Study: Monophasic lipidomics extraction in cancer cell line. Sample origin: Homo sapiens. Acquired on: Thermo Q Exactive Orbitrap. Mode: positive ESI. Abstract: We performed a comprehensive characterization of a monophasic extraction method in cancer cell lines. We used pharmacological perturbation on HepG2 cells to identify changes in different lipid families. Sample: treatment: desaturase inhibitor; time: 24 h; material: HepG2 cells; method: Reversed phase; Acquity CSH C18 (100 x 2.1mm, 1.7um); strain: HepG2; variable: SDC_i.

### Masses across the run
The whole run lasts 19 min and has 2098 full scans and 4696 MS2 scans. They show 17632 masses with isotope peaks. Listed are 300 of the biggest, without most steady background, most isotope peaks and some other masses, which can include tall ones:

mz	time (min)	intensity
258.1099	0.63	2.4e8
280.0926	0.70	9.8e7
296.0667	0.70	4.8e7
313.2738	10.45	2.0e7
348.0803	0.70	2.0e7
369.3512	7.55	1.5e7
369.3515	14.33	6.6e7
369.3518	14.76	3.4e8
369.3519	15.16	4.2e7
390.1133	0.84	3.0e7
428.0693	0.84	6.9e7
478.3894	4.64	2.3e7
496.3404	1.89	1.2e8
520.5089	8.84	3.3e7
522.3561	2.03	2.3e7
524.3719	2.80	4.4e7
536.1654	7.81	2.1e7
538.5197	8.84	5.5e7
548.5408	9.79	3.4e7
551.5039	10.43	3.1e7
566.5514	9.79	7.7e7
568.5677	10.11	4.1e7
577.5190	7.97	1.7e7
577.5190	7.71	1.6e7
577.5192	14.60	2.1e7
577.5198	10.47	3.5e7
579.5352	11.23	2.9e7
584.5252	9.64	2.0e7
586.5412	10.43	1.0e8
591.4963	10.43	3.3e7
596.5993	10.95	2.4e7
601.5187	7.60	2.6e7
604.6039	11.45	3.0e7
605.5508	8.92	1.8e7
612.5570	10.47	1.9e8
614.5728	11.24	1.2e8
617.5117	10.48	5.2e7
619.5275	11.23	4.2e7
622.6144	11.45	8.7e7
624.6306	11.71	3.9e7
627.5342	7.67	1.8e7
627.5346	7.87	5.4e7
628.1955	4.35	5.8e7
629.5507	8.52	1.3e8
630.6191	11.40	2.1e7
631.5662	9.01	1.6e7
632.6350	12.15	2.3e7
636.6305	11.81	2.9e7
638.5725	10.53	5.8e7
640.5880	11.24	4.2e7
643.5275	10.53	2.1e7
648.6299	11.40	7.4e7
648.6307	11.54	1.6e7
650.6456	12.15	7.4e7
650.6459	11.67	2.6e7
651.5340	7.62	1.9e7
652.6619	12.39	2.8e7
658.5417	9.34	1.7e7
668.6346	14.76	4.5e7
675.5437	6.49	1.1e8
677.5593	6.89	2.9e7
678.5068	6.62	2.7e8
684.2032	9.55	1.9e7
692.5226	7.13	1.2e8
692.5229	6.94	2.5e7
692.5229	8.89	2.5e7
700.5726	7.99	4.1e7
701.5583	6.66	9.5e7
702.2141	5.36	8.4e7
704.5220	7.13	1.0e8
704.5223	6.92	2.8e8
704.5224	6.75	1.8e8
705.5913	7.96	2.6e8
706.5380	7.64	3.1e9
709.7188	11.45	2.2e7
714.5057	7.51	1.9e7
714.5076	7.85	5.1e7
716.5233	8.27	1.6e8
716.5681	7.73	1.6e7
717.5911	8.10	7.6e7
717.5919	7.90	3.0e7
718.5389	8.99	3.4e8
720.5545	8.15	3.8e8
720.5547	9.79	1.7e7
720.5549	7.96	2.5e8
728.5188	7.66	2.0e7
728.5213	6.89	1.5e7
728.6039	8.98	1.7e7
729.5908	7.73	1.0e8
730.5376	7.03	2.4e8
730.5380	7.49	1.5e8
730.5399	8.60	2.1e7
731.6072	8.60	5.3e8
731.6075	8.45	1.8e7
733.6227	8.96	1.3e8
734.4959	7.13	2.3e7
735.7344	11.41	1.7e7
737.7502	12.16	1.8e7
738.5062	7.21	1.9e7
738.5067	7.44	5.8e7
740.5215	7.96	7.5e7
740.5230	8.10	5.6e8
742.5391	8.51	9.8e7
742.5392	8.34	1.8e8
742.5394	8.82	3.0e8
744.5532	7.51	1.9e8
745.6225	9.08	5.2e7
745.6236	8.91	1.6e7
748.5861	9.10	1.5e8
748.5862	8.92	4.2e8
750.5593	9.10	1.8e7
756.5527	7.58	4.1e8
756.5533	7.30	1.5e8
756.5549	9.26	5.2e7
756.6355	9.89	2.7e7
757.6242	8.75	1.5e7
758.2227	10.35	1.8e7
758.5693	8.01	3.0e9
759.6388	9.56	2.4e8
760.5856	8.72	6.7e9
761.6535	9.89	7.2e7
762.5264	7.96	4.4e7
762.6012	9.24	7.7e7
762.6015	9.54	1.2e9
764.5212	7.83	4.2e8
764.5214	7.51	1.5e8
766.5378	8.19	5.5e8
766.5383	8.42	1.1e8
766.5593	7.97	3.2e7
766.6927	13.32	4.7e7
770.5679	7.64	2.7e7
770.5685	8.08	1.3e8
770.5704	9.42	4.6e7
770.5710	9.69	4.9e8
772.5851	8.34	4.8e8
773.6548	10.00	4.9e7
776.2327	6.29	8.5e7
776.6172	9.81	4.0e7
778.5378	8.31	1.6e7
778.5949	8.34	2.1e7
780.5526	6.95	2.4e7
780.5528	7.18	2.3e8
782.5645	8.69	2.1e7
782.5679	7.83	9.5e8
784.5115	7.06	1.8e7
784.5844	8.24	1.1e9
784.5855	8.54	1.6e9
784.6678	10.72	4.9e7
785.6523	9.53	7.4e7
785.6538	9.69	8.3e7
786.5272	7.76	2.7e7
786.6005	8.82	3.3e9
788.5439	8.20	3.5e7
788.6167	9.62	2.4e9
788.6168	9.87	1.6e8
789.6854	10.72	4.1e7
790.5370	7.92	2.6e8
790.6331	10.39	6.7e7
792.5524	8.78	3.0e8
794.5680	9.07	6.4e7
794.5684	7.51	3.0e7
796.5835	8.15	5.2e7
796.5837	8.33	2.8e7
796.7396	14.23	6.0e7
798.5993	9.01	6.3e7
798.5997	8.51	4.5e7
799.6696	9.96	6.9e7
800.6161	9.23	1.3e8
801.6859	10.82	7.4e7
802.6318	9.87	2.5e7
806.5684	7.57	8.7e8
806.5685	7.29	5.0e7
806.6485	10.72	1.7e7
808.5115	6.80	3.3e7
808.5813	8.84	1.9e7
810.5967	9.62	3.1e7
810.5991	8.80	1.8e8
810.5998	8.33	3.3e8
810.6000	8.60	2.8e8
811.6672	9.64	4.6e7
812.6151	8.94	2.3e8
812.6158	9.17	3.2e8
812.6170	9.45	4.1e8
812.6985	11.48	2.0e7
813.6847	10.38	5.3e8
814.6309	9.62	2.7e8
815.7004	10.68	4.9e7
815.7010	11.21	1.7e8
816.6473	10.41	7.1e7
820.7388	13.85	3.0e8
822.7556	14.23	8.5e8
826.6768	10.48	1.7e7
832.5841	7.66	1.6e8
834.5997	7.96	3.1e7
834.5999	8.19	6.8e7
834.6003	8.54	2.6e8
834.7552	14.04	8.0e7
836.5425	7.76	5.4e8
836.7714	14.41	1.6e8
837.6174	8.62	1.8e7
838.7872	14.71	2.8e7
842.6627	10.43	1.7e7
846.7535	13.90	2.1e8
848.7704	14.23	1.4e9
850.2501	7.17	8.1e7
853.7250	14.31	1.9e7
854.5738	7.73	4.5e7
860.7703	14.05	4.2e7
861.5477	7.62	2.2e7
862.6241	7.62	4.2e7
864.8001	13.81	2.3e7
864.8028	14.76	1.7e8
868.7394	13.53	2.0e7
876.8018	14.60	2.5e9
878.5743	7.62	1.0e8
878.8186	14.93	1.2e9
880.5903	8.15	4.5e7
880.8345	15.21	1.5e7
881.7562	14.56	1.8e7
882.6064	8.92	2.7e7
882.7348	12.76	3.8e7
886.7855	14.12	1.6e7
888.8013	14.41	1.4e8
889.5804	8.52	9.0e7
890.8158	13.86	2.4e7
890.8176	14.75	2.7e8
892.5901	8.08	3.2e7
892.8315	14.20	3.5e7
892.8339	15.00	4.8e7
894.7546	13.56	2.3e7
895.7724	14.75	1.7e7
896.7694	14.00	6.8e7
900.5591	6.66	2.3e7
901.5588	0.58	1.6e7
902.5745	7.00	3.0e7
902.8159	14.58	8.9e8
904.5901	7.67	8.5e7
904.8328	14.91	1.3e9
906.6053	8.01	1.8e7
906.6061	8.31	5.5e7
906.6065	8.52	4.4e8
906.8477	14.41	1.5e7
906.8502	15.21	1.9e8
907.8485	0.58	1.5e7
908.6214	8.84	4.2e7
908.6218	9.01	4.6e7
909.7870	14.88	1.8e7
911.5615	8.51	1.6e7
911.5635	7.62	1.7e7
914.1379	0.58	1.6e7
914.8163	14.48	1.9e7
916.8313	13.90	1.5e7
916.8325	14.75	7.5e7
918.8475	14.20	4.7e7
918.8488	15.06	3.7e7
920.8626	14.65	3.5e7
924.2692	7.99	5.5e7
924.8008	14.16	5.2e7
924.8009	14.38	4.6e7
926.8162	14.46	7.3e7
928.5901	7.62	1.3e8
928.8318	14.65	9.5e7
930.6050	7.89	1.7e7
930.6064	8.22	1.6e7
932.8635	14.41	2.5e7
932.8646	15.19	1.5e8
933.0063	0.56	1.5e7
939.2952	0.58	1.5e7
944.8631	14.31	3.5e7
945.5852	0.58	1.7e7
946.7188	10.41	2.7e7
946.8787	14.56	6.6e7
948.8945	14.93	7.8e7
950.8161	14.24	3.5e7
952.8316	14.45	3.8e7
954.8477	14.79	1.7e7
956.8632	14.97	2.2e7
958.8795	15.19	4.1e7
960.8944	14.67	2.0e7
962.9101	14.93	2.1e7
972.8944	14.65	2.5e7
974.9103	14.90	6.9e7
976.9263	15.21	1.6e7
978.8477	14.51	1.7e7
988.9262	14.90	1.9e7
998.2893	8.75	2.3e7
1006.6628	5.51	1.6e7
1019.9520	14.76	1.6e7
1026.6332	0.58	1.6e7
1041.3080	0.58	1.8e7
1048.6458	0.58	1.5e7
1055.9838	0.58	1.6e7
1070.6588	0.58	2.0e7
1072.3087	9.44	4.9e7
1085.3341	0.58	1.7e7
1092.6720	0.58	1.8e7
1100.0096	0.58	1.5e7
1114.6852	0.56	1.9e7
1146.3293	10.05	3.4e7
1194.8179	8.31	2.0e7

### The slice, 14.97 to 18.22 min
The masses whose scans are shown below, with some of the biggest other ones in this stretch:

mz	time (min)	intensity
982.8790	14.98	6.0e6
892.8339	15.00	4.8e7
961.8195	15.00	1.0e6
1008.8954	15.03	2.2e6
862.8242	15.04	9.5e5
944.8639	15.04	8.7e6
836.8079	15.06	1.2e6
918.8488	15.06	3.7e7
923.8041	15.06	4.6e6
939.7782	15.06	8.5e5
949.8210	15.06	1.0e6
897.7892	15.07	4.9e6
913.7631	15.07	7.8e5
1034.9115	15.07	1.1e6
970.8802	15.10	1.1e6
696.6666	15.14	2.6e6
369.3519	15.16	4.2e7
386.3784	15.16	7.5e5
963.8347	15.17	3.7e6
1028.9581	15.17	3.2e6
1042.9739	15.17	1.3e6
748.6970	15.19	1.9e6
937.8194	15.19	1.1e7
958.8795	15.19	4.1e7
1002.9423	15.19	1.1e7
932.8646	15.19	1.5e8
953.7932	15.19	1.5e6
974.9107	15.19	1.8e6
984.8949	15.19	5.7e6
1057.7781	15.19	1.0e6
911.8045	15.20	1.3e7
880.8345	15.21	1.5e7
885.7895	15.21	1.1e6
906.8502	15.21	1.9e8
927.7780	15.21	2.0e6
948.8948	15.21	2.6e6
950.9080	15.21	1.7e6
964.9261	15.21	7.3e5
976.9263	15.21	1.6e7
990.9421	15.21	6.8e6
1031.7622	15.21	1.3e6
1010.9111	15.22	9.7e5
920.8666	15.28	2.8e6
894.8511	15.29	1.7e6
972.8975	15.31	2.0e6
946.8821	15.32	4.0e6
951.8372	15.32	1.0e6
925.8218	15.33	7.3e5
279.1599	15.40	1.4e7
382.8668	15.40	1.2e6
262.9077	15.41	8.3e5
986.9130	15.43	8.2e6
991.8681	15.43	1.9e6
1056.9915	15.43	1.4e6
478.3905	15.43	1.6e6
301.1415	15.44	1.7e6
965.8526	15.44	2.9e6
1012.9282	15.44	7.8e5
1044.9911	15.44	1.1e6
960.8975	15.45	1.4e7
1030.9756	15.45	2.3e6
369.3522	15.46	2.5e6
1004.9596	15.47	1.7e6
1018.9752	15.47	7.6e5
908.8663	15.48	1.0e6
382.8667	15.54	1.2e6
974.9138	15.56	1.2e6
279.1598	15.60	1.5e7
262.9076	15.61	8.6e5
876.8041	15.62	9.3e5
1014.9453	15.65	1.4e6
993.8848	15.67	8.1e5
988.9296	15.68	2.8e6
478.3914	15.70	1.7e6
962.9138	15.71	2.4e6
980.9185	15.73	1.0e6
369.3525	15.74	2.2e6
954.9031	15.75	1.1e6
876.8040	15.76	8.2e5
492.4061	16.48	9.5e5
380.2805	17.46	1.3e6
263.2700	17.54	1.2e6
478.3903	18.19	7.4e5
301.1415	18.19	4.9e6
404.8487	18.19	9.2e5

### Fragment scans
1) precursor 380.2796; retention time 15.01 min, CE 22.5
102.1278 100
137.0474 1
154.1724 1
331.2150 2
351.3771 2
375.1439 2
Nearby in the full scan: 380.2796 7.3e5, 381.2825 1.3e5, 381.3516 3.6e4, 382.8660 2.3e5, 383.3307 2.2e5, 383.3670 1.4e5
Best ion formula, uncertain: C22H38NO4+.
Peak assignments:
102.1278: C6H16N+

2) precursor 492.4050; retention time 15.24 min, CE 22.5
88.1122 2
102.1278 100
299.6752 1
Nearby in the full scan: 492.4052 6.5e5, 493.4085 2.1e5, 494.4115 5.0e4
Best ion formula, uncertain: C30H54NO4+.
Peak assignments:
102.1278: C6H16N+

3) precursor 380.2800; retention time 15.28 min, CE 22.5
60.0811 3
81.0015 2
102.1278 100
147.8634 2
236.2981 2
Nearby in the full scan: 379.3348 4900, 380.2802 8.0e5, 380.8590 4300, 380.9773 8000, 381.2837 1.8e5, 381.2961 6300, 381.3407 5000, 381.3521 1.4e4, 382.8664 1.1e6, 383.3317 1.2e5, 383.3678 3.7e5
Best ion formula, uncertain: C22H38NO4+.
Peak assignments:
102.1278: C6H16N+

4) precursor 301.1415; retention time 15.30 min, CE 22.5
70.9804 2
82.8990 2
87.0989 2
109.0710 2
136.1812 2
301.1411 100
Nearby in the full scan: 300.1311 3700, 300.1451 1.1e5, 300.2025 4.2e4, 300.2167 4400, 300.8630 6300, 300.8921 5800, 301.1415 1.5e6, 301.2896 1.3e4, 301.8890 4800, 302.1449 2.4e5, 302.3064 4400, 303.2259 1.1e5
The ion is C16H22NaO4+. Another ion of the same compound would help confirm this.

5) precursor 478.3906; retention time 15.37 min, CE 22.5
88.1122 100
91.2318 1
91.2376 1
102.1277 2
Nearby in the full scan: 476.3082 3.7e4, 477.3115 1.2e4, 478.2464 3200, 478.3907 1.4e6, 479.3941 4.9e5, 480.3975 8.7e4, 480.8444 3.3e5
The ion is C29H52NO4+.
Peak assignments:
88.1122: C5H14N+

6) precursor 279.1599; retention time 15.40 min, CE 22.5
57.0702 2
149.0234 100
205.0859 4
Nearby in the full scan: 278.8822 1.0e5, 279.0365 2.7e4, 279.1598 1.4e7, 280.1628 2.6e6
C16H23O4+; most likely C16H22O4 as [M+H]+. No structure assigned. Likely class: Benzene and substituted derivatives.
Peak assignments:
149.0234: C8H5O3+
Possible structures for C16H22O4 [M+H]+ (probability):
Dibutyl phthalate, CCCCOC(=O)c1ccccc1C(=O)OCCCC, p=44%
Diisobutyl phthalate, CC(C)COC(=O)c1ccccc1C(=O)OCC(C)C, p=7%
Butyl isobutyl phthalate, CCCCOC(=O)c1ccccc1C(=O)OCC(C)C, p=6%
Octyl hydrogen phthalate, CCCCCCCCOC(=O)c1ccccc1C(=O)O, p=4%
other, p=39%

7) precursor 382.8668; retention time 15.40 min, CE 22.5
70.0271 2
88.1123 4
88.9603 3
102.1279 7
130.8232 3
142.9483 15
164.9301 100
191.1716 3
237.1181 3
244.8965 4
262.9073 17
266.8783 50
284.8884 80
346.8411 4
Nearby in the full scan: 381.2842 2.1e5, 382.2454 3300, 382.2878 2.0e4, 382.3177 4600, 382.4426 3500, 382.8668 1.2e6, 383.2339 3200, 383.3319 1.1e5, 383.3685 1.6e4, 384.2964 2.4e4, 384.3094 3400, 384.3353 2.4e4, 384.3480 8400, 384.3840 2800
Reads as inorganic or metal-containing ion.

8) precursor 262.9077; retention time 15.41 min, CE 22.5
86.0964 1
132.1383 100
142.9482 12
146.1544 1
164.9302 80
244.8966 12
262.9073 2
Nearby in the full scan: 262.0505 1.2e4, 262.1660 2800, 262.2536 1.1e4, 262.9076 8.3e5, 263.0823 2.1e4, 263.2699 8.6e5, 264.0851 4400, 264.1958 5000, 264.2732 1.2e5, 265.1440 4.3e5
Reads as inorganic or metal-containing ion. The spectrum may be mixed.

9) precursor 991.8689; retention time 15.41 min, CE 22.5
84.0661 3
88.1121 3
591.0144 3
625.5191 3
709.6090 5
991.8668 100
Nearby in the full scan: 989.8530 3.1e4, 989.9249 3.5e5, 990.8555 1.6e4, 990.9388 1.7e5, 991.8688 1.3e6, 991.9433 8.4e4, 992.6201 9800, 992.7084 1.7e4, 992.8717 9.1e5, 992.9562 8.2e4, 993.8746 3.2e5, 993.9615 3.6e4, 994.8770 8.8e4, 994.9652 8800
Best ion formula, uncertain: C65H115O6+. This scan alone may not settle the call.

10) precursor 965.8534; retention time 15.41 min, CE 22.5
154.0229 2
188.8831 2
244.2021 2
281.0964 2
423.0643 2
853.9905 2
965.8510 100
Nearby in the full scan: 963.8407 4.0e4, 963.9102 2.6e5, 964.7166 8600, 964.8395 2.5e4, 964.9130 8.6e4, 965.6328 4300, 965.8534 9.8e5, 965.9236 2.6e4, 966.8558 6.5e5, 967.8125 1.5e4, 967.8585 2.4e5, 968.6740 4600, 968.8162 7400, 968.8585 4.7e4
Best ion formula, uncertain: C63H113O6+. This scan alone may not settle the call.

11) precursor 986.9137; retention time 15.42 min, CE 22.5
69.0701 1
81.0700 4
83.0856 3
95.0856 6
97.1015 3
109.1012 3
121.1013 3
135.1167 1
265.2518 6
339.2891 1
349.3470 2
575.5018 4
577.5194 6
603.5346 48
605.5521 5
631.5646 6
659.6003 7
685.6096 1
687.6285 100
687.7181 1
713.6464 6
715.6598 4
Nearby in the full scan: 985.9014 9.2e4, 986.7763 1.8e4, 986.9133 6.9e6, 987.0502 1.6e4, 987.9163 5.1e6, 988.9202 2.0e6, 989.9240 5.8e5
Lipid: TG 60:3 (C63H116O6, [M+NH4]+).
Peak assignments:
95.0856: C7H11+
265.2518: C18H33O+
577.5194: C37H69O4+
603.5346: C39H71O4+
605.5521: C39H73O4+
631.5646: C41H75O4+
659.6003: C43H79O4+
687.6285: C45H83O4+
713.6464: C47H85O4+
715.6598: C47H87O4+

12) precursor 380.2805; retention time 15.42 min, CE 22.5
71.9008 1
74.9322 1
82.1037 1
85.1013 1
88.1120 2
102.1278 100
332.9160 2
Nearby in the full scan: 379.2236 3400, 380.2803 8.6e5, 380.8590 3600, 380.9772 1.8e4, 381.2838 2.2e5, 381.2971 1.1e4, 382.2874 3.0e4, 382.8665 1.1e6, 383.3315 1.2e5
Best ion formula, uncertain: C22H38NO4+.
Peak assignments:
102.1278: C6H16N+

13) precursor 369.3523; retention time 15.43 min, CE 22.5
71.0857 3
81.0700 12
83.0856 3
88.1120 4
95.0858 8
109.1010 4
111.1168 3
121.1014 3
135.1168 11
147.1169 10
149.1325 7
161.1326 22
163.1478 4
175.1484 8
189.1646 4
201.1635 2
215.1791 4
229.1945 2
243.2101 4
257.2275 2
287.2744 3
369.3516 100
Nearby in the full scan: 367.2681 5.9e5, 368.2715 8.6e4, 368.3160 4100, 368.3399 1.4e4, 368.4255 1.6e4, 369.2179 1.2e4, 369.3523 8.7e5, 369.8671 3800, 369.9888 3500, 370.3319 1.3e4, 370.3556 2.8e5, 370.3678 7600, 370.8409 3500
The ion is C27H45+.
Peak assignments:
71.0857: C5H11+
81.0700: C6H9+
83.0856: C6H11+
95.0858: C7H11+
109.1010: C8H13+
111.1168: C8H15+
121.1014: C9H13+
135.1168: C10H15+
147.1169: C11H15+
149.1325: C11H17+
161.1326: C12H17+
163.1478: C12H19+
175.1484: C13H19+
189.1646: C14H21+
201.1635: C15H21+
215.1791: C16H23+
229.1945: C17H25+
243.2101: C18H27+
257.2275: C19H29+
287.2744: C21H35+ loss of C6H10
369.3516: precursor

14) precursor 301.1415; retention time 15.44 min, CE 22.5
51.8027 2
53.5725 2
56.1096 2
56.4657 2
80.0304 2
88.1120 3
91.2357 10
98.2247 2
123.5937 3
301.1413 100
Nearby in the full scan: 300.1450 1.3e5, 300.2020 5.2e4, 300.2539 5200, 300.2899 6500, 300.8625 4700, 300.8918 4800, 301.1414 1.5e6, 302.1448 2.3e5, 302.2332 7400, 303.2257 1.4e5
The ion is C16H22NaO4+. Another ion of the same compound would help confirm this.

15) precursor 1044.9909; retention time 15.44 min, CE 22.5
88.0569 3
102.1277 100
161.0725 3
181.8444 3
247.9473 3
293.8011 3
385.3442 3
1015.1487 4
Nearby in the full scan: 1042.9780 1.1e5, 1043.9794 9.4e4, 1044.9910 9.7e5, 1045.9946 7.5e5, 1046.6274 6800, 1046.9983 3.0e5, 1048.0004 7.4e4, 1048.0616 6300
Best ion formula, uncertain: C67H130NO6+.

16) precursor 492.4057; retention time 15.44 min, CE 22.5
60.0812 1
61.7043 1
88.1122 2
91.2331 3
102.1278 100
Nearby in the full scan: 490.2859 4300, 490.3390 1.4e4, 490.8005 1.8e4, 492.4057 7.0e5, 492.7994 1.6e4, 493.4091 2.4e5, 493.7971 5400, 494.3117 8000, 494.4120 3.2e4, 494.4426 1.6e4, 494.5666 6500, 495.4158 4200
Best ion formula, uncertain: C30H54NO4+.
Peak assignments:
102.1278: C6H16N+

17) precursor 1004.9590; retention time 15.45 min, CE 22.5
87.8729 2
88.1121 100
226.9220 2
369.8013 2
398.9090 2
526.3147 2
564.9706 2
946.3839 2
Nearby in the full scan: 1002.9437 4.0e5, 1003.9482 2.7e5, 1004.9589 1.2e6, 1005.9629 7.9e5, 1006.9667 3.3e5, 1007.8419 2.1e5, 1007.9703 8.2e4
Best ion formula, uncertain: C64H126NO6+.

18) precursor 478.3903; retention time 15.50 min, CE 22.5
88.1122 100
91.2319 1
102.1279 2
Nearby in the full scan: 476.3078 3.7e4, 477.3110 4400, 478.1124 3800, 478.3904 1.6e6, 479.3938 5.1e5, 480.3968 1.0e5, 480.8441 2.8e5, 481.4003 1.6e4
The ion is C29H52NO4+.
Peak assignments:
88.1122: C5H14N+

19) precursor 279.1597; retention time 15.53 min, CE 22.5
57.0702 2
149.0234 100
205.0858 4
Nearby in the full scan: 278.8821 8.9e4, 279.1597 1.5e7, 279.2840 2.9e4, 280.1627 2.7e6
C16H23O4+; most likely C16H22O4 as [M+H]+. No structure assigned.
Peak assignments:
149.0234: C8H5O3+
Possible structures for C16H22O4 [M+H]+ (probability):
Dibutyl phthalate, CCCCOC(=O)c1ccccc1C(=O)OCCCC, p=44%
Diisobutyl phthalate, CC(C)COC(=O)c1ccccc1C(=O)OCC(C)C, p=8%
Butyl isobutyl phthalate, CCCCOC(=O)c1ccccc1C(=O)OCC(C)C, p=6%
Octyl hydrogen phthalate, CCCCCCCCOC(=O)c1ccccc1C(=O)O, p=5%
other, p=37%

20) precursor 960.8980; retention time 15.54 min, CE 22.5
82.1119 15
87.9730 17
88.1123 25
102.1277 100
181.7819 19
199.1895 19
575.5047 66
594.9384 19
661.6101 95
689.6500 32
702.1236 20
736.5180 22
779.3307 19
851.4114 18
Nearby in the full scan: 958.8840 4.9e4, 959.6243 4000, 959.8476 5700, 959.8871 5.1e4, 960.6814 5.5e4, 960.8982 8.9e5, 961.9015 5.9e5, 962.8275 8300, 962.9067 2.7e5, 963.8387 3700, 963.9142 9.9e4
The ion is C61H118NO6+.
Peak assignments:
575.5047: C37H67O4+
661.6101: C43H81O4+

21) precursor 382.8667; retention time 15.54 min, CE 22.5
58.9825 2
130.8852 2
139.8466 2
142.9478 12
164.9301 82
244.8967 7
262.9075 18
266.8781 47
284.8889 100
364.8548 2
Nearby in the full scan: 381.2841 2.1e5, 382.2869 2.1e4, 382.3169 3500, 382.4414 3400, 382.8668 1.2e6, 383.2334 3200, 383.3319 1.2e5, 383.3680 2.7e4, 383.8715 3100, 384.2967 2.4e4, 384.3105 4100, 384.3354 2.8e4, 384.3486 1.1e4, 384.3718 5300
Reads as inorganic or metal-containing ion.

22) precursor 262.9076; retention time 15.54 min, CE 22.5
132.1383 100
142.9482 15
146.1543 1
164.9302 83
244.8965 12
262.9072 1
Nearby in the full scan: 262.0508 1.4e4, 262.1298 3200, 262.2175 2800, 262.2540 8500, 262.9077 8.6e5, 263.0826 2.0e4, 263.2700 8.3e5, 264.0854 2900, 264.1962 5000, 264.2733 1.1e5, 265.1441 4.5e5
Reads as inorganic or metal-containing ion. The spectrum may be mixed.

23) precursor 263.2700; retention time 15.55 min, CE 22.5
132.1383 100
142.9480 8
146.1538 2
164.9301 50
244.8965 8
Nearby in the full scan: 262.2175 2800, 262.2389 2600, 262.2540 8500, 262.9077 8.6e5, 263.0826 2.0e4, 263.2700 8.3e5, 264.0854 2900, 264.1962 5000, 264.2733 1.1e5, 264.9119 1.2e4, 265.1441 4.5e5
Best ion formula, uncertain: C14H35N2O2+. The spectrum may be mixed.
Peak assignments:
132.1383: C7H18NO+

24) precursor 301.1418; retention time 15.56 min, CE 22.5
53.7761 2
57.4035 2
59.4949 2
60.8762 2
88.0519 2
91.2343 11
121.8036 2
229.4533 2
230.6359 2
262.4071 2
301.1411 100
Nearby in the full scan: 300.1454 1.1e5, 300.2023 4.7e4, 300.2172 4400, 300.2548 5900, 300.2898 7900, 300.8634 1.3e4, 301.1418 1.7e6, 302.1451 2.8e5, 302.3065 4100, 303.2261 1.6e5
The ion is C16H22NaO4+. Another ion of the same compound would help confirm this.

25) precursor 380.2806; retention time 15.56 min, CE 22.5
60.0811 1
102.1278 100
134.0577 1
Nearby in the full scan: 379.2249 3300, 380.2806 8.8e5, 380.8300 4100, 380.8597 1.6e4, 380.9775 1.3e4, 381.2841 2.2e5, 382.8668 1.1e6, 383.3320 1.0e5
Best ion formula, uncertain: C22H38NO4+.
Peak assignments:
102.1278: C6H16N+

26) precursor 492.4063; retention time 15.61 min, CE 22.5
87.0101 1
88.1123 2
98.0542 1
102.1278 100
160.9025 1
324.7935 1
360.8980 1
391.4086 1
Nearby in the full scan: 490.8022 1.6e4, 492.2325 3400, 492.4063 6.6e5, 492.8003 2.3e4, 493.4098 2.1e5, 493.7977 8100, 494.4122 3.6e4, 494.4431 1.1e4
Best ion formula, uncertain: C30H54NO4+. This scan alone may not settle the call.
Peak assignments:
102.1278: C6H16N+

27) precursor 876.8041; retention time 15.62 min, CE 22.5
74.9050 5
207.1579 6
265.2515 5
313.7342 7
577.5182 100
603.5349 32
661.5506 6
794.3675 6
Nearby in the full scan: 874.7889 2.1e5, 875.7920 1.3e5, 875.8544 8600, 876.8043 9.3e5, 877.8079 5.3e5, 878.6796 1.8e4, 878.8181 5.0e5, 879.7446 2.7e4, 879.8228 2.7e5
[M+NH4]+ of TG 52:2, C55H102O6 (rule-based lipid annotation).
Peak assignments:
207.1579: C10H23O4+
265.2515: C18H33O+
577.5182: C37H69O4+
603.5349: C39H71O4+

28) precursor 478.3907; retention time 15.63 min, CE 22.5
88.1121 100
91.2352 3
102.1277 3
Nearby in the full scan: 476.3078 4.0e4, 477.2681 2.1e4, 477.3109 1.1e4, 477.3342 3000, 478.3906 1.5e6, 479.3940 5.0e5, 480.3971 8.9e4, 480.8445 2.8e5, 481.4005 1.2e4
The ion is C29H52NO4+.
Peak assignments:
88.1121: C5H14N+

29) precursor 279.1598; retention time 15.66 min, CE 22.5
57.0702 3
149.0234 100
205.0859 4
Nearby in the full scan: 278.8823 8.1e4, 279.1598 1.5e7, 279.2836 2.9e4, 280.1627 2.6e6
C16H23O4+; most likely C16H22O4 as [M+H]+. No structure assigned. Likely class: Benzene and substituted derivatives.
Peak assignments:
149.0234: C8H5O3+
Possible structures for C16H22O4 [M+H]+ (probability):
Dibutyl phthalate, CCCCOC(=O)c1ccccc1C(=O)OCCCC, p=44%
Diisobutyl phthalate, CC(C)COC(=O)c1ccccc1C(=O)OCC(C)C, p=8%
Butyl isobutyl phthalate, CCCCOC(=O)c1ccccc1C(=O)OCC(C)C, p=6%
Octyl hydrogen phthalate, CCCCCCCCOC(=O)c1ccccc1C(=O)O, p=5%
other, p=37%

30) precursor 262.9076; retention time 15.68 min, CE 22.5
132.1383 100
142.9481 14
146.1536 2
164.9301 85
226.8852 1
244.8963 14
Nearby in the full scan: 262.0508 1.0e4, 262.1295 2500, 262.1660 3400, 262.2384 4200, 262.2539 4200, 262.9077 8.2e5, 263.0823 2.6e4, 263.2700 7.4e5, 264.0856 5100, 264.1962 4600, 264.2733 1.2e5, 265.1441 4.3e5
Reads as inorganic or metal-containing ion.

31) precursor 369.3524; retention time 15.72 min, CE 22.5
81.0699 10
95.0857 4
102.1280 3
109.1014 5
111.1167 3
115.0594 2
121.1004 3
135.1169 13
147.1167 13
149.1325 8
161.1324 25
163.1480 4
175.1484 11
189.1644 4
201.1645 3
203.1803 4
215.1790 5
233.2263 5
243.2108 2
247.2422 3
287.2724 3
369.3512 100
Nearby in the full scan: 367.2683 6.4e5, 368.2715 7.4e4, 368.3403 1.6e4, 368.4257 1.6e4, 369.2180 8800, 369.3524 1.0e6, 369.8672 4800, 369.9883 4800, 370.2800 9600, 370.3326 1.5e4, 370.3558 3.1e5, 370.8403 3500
The ion is C27H45+.
Peak assignments:
81.0699: C6H9+
95.0857: C7H11+
109.1014: C8H13+
111.1167: C8H15+
121.1004: C9H13+
135.1169: C10H15+
147.1167: C11H15+
149.1325: C11H17+
161.1324: C12H17+
163.1480: C12H19+
175.1484: C13H19+
189.1644: C14H21+
201.1645: C15H21+
203.1803: C15H23+
215.1790: C16H23+
233.2263: C17H29+
243.2108: C18H27+
247.2422: C18H31+
287.2724: C21H35+ loss of C6H10
369.3512: precursor

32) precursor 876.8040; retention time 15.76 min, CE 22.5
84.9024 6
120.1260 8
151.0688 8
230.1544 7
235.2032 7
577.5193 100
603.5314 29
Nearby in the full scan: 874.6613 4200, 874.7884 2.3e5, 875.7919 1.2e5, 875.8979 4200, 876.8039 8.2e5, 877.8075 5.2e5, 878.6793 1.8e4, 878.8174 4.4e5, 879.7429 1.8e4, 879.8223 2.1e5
Level 3: TG 52:2 | C55H102O6 | [M+NH4]+.
Peak assignments:
230.1544: C15H20NO+
577.5193: C37H69O4+
603.5314: C39H71O4+

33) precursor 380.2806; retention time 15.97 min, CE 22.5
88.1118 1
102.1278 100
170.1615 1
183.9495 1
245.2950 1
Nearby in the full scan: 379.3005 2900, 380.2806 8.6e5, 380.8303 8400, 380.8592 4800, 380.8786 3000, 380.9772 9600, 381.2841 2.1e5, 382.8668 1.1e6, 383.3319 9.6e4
The ion is C22H38NO4+.
Peak assignments:
102.1278: C6H16N+

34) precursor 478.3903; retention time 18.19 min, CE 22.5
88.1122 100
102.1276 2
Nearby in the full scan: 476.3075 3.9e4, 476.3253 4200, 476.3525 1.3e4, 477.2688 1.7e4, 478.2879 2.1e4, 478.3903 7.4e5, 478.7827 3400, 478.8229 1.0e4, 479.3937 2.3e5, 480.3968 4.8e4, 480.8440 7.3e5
The ion is C29H52NO4+.
Peak assignments:
88.1122: C5H14N+

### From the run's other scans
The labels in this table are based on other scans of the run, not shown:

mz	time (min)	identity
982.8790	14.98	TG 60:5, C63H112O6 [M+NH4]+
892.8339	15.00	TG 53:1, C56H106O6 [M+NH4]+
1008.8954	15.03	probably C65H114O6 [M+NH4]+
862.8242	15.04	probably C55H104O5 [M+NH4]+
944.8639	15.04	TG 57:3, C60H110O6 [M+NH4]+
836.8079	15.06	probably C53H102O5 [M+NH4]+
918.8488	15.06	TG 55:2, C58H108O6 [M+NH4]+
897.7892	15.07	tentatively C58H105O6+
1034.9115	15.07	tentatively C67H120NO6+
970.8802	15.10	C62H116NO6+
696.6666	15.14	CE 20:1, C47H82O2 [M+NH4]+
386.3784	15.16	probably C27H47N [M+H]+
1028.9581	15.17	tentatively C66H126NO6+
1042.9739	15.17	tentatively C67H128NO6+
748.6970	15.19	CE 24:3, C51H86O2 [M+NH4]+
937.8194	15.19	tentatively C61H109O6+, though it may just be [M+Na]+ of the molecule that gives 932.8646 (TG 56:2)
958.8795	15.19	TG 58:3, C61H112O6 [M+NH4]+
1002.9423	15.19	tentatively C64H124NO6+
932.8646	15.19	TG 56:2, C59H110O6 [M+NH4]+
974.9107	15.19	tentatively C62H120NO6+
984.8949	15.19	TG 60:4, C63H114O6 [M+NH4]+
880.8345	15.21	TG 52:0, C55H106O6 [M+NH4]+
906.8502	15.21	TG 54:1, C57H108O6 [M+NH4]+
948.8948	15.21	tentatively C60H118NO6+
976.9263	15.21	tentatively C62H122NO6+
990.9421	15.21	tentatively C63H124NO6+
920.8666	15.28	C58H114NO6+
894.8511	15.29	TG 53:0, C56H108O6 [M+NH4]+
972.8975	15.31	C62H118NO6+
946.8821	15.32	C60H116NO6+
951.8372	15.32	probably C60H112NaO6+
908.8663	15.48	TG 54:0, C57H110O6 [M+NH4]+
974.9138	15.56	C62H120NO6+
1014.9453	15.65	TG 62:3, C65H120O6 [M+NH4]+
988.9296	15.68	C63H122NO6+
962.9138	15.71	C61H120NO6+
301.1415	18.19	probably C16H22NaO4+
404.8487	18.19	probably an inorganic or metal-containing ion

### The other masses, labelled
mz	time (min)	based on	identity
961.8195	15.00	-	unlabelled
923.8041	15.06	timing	probably [M+Na]+ of the molecule that gives 918.8488 (TG 55:2)
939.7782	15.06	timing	probably [M+K]+ of the molecule that gives 918.8488 (TG 55:2)
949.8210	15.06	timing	probably [M+Na]+ of the molecule that gives 944.8639 (TG 57:3)
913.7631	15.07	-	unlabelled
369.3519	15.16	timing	probably [M+H-NH3]+ of the molecule that gives 386.3784 (C27H47N)
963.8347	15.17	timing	probably [M+Na]+ of the molecule that gives 958.8795 (TG 58:3)
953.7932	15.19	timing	probably [M+K]+ of the molecule that gives 932.8646 (TG 56:2)
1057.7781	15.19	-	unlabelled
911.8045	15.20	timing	probably [M+Na]+ of the molecule that gives 906.8502 (TG 54:1)
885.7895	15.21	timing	probably [M+Na]+ of the molecule that gives 880.8345 (TG 52:0)
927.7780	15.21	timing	probably [M+K]+ of the molecule that gives 906.8502 (TG 54:1)
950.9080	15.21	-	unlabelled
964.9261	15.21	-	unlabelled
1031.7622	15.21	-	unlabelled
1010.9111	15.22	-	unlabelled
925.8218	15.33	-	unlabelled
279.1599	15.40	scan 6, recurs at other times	probably C16H22O4 [M+H]+ (perhaps background, or a peak's tail)
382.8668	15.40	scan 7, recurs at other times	probably an inorganic or metal-containing ion (perhaps background, or a peak's tail)
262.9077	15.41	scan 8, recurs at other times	probably an inorganic or metal-containing ion (perhaps background, or a peak's tail)
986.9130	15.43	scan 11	TG 60:3, C63H116O6 [M+NH4]+
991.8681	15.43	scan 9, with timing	tentatively C65H115O6+, though it may just be [M+Na]+ of the molecule that gives 986.9130 (TG 60:3)
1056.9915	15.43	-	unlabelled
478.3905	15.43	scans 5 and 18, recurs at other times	C29H52NO4+ (perhaps background, or a peak's tail)
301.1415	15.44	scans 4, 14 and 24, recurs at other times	probably C16H22NaO4+ (perhaps background, or a peak's tail)
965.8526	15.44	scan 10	tentatively C63H113O6+
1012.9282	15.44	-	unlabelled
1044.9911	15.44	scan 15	tentatively C67H130NO6+
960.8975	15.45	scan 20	C61H118NO6+
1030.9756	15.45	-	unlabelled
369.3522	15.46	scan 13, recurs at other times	C27H45+ (perhaps background, or a peak's tail)
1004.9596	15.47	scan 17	tentatively C64H126NO6+
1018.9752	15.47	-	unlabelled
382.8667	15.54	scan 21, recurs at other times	probably an inorganic or metal-containing ion (perhaps background, or a peak's tail)
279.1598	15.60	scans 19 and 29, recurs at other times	probably C16H22O4 [M+H]+ (perhaps background, or a peak's tail)
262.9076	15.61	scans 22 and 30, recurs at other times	probably an inorganic or metal-containing ion (perhaps background, or a peak's tail)
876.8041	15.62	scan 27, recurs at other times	TG 52:2, C55H102O6 [M+NH4]+ (perhaps background, or a peak's tail)
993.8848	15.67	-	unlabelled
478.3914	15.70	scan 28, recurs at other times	C29H52NO4+ (perhaps background, or a peak's tail)
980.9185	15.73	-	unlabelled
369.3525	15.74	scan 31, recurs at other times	C27H45+ (perhaps background, or a peak's tail)
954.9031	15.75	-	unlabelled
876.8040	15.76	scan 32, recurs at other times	TG 52:2, C55H102O6 [M+NH4]+ (perhaps background, or a peak's tail)
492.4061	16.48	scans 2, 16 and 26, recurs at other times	tentatively C30H54NO4+ (perhaps background, or a peak's tail)
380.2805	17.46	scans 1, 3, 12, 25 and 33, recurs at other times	tentatively C22H38NO4+ (perhaps background, or a peak's tail)
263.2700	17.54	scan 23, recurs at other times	tentatively C14H35N2O2+ (the spectrum may be mixed) (perhaps background, or a peak's tail)
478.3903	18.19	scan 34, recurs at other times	C29H52NO4+ (perhaps background, or a peak's tail)

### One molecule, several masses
- At 15.04 min, 2 masses probably come from one molecule, TG 57:3 (C60H110O6): 944.8639 [M+NH4]+ and 949.8210 [M+Na]+.
- At 15.06 min, 3 masses probably come from one molecule, TG 55:2 (C58H108O6): 918.8488 [M+NH4]+, 923.8041 [M+Na]+ and 939.7782 [M+K]+.
- At 15.16 min, 2 masses probably come from one molecule, C27H47N: 386.3784 [M+H]+ and 369.3519 [M+H-NH3]+.
- At 15.19 min, 2 masses probably come from one molecule, TG 58:3 (C61H112O6): 958.8795 [M+NH4]+ and 963.8347 [M+Na]+.
- At 15.19 min, 2 masses probably come from one molecule, TG 56:2 (C59H110O6): 932.8646 [M+NH4]+ and 953.7932 [M+K]+.
- At 15.21 min, 3 masses probably come from one molecule, TG 54:1 (C57H108O6): 906.8502 [M+NH4]+, 911.8045 [M+Na]+ and 927.7780 [M+K]+.
- At 15.21 min, 2 masses probably come from one molecule, TG 52:0 (C55H106O6): 880.8345 [M+NH4]+ and 885.7895 [M+Na]+.